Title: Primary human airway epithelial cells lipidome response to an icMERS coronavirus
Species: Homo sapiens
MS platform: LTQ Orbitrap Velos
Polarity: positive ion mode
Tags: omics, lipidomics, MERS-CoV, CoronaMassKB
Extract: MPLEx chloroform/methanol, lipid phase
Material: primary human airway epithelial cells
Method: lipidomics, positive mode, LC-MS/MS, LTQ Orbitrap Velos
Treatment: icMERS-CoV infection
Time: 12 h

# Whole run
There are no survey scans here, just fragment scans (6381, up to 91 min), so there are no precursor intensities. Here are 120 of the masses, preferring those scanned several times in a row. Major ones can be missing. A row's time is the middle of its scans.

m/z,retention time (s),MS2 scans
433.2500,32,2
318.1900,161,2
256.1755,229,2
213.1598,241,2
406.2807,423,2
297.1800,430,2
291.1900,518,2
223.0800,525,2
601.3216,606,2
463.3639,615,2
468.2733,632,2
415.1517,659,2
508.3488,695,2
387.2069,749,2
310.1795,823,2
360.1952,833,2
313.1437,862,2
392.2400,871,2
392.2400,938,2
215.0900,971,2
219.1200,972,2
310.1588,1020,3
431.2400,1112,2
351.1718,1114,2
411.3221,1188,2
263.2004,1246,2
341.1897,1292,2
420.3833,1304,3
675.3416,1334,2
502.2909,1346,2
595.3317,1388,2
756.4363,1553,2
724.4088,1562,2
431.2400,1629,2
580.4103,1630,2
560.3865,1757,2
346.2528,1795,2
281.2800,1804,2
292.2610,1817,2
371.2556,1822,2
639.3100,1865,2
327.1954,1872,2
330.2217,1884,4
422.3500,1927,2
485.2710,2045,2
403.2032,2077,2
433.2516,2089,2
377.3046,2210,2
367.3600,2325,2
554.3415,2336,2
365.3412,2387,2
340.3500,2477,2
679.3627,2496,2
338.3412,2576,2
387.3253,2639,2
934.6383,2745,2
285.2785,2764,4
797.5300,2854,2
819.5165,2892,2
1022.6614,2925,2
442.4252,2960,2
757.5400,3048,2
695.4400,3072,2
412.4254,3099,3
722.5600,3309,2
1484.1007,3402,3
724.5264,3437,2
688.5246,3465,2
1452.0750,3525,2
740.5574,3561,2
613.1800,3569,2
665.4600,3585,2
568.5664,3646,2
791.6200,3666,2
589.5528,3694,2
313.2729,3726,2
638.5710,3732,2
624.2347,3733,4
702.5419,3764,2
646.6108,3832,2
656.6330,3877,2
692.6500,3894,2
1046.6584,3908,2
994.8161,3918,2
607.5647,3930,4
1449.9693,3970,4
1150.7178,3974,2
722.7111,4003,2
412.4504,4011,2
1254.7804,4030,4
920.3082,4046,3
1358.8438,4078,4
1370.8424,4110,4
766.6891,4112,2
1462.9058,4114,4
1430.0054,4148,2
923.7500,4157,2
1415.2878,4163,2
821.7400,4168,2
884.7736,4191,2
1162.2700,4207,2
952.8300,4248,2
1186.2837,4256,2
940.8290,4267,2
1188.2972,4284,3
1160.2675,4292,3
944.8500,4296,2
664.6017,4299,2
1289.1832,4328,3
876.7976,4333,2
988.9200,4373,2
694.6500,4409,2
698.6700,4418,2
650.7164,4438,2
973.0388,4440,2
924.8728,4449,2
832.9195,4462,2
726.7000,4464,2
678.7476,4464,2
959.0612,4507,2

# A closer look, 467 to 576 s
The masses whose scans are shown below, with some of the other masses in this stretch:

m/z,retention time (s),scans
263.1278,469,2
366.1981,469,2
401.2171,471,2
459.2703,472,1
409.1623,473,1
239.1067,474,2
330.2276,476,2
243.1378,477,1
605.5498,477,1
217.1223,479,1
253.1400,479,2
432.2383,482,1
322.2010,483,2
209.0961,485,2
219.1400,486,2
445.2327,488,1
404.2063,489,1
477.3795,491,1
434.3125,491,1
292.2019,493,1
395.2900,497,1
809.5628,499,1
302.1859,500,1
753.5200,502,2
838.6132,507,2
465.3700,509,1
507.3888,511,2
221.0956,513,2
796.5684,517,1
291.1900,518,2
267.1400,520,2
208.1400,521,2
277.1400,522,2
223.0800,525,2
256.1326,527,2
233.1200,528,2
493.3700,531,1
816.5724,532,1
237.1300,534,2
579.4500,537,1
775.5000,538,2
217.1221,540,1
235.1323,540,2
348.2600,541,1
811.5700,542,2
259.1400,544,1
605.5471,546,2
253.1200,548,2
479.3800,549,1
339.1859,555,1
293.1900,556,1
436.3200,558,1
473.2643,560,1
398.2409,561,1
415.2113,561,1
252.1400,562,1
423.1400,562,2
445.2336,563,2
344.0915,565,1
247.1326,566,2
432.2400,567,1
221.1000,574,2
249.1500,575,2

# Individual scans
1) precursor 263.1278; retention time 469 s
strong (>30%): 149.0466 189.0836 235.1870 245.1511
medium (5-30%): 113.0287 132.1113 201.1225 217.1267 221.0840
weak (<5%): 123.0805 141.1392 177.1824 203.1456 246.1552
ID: Ion formula C15H19O4+; adduct and structure open. A better scan would help confirm this. Much of the strong signal is not assigned to this ion.

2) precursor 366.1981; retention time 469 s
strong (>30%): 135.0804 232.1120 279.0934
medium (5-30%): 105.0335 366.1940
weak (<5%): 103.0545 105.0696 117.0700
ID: Formula candidates: C24H29ClN+, score 0.36. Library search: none.

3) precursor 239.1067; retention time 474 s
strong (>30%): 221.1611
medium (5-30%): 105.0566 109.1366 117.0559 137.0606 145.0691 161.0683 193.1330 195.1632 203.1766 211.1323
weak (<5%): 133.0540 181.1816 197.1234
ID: Ion formula C16H15O2+; adduct and structure open. A better scan would help confirm this. Much of the strong signal is not assigned to this ion.

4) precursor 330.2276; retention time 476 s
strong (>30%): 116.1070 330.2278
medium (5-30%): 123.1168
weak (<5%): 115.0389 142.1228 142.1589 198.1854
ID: Likely formula C17H31NO5 ([M+H]+, ion C17H32NO5+). Estimated probability 0.95. Class: Fatty Acyls.
Possible structures for C17H31NO5 [M+H]+ (probability): COCCN1C(C)(C)CC(OC(=O)CCCC(=O)O)CC1(C)C (in silico), p=0.09 | COCCN1C(C)(C)CC(OC(=O)CCC(=O)OC)CC1(C)C (in silico), p=0.06 | something else, p=0.85
Peak assignments: 330.2278 = precursor | 123.1168 = C9H15+ | 116.1070 = C6H14NO+ | 115.0389 = C5H7O3+

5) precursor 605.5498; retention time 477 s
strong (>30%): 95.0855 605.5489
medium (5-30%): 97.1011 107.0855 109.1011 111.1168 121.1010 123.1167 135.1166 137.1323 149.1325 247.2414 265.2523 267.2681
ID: Likely formula C39H74O5 ([M+H-H2O]+, ion C39H73O4+). Estimated probability 0.95. Class: Glycerolipids.
Peak assignments: 605.5489 = precursor | 267.2681 = C18H35O+ | 265.2523 = C18H33O+ | 247.2414 = C18H31+ | 149.1325 = C11H17+ | 137.1323 = C10H17+ | 135.1166 = C10H15+ | 123.1167 = C9H15+ | 121.1010 = C9H13+ | 111.1168 = C8H15+ | 109.1011 = C8H13+ | 107.0855 = C8H11+ | 97.1011 = C7H13+ | 95.0855 = C7H11+

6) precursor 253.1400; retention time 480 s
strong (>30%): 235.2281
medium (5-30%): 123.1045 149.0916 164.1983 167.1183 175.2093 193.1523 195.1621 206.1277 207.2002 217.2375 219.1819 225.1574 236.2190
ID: By mass alone: 149.0916 C5H13N2O3+. Formula: undetermined. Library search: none.

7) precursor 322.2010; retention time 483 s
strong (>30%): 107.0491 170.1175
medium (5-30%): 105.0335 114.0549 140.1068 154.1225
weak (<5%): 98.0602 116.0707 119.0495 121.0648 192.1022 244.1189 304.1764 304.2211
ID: Ion formula C18H28NO4+; adduct and structure open. Estimated probability 0.95.
Peak assignments: 192.1022 = C11H14NO2+ | 170.1175 = C9H16NO2+ | 154.1225 = C9H16NO+ | 140.1068 = C8H14NO+ | 116.0707 = C5H10NO2+ | 114.0549 = C5H8NO2+ | 107.0491 = C7H7O+ | 105.0335 = C7H5O+

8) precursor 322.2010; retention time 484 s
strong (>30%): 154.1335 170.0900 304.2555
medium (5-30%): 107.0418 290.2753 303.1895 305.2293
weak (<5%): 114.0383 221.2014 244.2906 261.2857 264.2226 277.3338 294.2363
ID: Ion formula C18H28NO4+; adduct and structure open. A better scan would help confirm this. Much of the strong signal is not assigned to this ion.

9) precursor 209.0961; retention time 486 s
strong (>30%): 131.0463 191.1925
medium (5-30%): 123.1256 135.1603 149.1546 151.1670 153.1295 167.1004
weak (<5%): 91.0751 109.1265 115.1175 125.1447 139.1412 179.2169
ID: Ion formula C15H13O+; adduct and structure open. A better scan would help confirm this. Much of the strong signal is not assigned to this ion.

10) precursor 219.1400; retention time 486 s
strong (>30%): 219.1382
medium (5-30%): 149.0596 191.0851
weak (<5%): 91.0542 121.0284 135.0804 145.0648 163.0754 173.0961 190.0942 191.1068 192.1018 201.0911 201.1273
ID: Likely formula C14H18O2 ([M+H]+, ion C14H19O2+). Estimated probability 0.75.
Peak assignments: 219.1382 = precursor | 201.1273 = C14H17O+ | 191.1068 = C12H15O2+ | 173.0961 = C12H13O+ | 163.0754 = C10H11O2+ | 149.0596 = C9H9O2+ | 145.0648 = C10H9O+ | 135.0804 = C9H11O+ | 121.0284 = C7H5O2+ | 91.0542 = C7H7+

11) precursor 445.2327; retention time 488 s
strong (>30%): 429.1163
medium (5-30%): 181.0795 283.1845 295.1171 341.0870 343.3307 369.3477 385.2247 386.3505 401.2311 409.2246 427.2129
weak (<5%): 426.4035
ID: Best ion formula, uncertain: C24H33N2O6+. This ion alone may not settle the call. Much of the strong signal is not assigned to this ion.

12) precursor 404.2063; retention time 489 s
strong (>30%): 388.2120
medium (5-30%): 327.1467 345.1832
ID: Best ion formula, uncertain: C22H30NO6+.

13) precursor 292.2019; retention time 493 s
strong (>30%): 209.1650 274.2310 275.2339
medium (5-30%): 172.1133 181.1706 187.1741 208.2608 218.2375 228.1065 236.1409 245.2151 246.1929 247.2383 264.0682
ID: Formula: undetermined. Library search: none.

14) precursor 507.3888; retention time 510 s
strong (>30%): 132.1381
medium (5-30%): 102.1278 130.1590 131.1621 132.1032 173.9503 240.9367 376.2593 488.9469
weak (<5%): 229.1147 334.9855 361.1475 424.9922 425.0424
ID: By mass alone: 132.1381 C7H18NO+, 130.1590 C8H20N+, 102.1278 C6H16N+. Formula: undetermined. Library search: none.

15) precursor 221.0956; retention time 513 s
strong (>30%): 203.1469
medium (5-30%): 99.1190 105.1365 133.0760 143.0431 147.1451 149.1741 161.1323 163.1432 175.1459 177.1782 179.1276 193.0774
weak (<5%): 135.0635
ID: Ion formula C16H13O+; adduct and structure open. A better scan would help confirm this. Much of the strong signal is not assigned to this ion.

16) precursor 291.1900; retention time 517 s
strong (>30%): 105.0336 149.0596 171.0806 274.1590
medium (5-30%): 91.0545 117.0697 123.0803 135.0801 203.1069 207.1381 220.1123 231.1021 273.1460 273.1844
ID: By mass alone: 117.0697 C9H9+, 91.0545 C7H7+. Formula: undetermined. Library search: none.

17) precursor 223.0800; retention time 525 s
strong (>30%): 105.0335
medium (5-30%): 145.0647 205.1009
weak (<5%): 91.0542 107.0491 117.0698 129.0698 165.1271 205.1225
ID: Formula candidates: C8H15O7+, score 0.12. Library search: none.

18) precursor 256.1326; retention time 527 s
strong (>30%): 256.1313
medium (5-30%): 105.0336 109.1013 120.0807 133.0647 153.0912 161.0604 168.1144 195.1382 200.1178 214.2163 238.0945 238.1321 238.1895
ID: Best ion formula, uncertain: C16H18NO2+.

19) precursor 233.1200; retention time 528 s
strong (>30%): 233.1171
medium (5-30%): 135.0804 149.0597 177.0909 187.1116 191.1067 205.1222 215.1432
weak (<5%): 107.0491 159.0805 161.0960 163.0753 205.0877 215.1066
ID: Formula: undetermined. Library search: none.

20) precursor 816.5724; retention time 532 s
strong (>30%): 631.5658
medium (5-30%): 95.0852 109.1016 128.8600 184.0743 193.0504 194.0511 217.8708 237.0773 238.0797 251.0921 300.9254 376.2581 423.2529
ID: Fragments are those of a phosphatidylserine. Mass fits PS 38:2, C44H82NO10P, as [M+H]+.
Peak assignments: 631.5658 = C41H75O4+ | 251.0921 = C13H15O5+ | 193.0504 = C10H9O4+ | 109.1016 = C8H13+ | 95.0852 = C7H11+

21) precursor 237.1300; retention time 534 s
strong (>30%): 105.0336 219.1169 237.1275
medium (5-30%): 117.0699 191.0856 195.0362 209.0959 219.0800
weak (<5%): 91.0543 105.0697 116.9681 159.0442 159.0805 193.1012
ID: Likely formula C17H16O ([M+H]+, ion C17H17O+). Estimated probability 0.87.
Peak assignments: 237.1275 = precursor | 219.1169 = C17H15+ | 209.0959 = C15H13O+ | 191.0856 = C15H11+ | 117.0699 = C9H9+ | 105.0697 = C8H9+ | 105.0336 = C7H5O+ | 91.0543 = C7H7+

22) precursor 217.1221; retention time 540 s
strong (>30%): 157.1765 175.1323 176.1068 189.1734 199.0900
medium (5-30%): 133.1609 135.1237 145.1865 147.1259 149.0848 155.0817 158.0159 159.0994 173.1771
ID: Ion formula C14H17O2+; adduct and structure open. This ion alone may not settle the call. Much of the strong signal is not assigned to this ion.

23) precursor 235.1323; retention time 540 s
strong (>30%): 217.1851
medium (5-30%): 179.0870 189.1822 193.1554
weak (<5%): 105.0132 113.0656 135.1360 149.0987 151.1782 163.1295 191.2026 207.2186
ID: Ion formula C14H19O3+; adduct and structure open. A better scan would help confirm this. Much of the strong signal is not assigned to this ion.

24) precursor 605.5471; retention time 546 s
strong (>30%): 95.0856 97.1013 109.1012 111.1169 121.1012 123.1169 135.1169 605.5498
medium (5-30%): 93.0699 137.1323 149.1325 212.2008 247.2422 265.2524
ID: Likely formula C39H74O5 ([M+H-H2O]+, ion C39H73O4+). Estimated probability 0.95. Class: Glycerolipids.
Peak assignments: 605.5498 = precursor | 265.2524 = C18H33O+ | 247.2422 = C18H31+ | 149.1325 = C11H17+ | 137.1323 = C10H17+ | 135.1169 = C10H15+ | 123.1169 = C9H15+ | 121.1012 = C9H13+ | 111.1169 = C8H15+ | 109.1012 = C8H13+ | 97.1013 = C7H13+ | 95.0856 = C7H11+ | 93.0699 = C7H9+

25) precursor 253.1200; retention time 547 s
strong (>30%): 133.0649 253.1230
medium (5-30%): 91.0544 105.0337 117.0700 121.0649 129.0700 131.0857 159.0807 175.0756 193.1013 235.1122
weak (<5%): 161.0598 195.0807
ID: Likely formula C17H16O2 ([M+H]+, ion C17H17O2+). Estimated probability 0.88.
Peak assignments: 253.1230 = precursor | 235.1122 = C17H15O+ | 195.0807 = C14H11O+ | 193.1013 = C15H13+ | 175.0756 = C11H11O2+ | 161.0598 = C10H9O2+ | 159.0807 = C11H11O+ | 133.0649 = C9H9O+ | 131.0857 = C10H11+ | 129.0700 = C10H9+ | 121.0649 = C8H9O+ | 117.0700 = C9H9+ | 105.0337 = C7H5O+ | 91.0544 = C7H7+

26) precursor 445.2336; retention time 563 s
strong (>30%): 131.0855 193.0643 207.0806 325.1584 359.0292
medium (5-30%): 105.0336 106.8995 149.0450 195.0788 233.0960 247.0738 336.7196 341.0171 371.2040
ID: Reads as siloxane background ion. A better scan would help confirm this. Estimated probability 0.93.

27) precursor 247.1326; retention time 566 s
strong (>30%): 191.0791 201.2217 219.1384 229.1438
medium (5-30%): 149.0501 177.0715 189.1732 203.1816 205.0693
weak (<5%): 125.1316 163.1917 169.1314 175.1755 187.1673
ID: Ion formula C15H19O3+; adduct and structure open. A better scan would help confirm this. Much of the strong signal is not assigned to this ion.

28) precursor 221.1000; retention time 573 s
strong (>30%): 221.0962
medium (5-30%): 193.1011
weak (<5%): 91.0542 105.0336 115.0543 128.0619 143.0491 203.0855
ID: By mass alone: 115.0543 C9H7+, 91.0542 C7H7+. Formula: undetermined. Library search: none.

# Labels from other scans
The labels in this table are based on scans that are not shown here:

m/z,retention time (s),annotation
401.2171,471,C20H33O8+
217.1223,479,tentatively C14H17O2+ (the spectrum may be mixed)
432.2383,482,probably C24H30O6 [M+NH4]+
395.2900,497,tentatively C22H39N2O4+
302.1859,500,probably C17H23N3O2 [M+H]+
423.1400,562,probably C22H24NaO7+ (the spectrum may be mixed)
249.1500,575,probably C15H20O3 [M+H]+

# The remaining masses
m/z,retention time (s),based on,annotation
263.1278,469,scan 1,probably C15H19O4+ (the spectrum may be mixed)
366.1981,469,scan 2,unlabelled
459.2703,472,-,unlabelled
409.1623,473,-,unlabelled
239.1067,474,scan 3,probably C16H15O2+ (the spectrum may be mixed)
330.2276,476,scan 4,probably C17H31NO5 [M+H]+
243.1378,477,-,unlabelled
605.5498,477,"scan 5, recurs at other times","probably C39H74O5 [M+H-H2O]+ (perhaps background, or a peak's tail)"
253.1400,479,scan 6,unlabelled
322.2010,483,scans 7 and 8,C18H28NO4+
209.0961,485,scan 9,probably C15H13O+ (the spectrum may be mixed)
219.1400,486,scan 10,probably C14H18O2 [M+H]+
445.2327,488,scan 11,tentatively C24H33N2O6+ (the spectrum may be mixed)
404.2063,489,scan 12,tentatively C22H30NO6+
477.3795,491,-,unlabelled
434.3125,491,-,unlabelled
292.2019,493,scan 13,unlabelled
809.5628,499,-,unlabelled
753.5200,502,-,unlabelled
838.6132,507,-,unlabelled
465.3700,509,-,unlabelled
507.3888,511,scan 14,unlabelled
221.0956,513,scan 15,probably C16H13O+ (the spectrum may be mixed)
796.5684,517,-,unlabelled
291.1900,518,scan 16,unlabelled
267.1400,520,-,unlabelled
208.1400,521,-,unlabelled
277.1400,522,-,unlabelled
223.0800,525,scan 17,unlabelled
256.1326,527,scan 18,tentatively C16H18NO2+
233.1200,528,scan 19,unlabelled
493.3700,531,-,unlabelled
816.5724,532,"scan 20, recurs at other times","PS 38:2, C44H82NO10P [M+H]+ (perhaps background, or a peak's tail)"
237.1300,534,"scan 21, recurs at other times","probably C17H16O [M+H]+ (perhaps background, or a peak's tail)"
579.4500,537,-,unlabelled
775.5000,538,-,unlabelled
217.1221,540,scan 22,probably C14H17O2+ (the spectrum may be mixed)
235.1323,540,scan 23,probably C14H19O3+ (the spectrum may be mixed)
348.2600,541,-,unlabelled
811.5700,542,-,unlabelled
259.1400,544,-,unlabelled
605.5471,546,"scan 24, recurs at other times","probably C39H74O5 [M+H-H2O]+ (perhaps background, or a peak's tail)"
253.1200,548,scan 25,probably C17H16O2 [M+H]+
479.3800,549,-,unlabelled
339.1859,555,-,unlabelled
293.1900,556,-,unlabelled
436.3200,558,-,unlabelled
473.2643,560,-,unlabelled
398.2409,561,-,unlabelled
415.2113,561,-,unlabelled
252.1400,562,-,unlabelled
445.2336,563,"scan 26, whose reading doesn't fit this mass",unlabelled
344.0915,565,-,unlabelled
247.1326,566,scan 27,probably C15H19O3+ (the spectrum may be mixed)
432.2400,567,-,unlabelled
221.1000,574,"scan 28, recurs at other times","unlabelled (perhaps background, or a peak's tail)"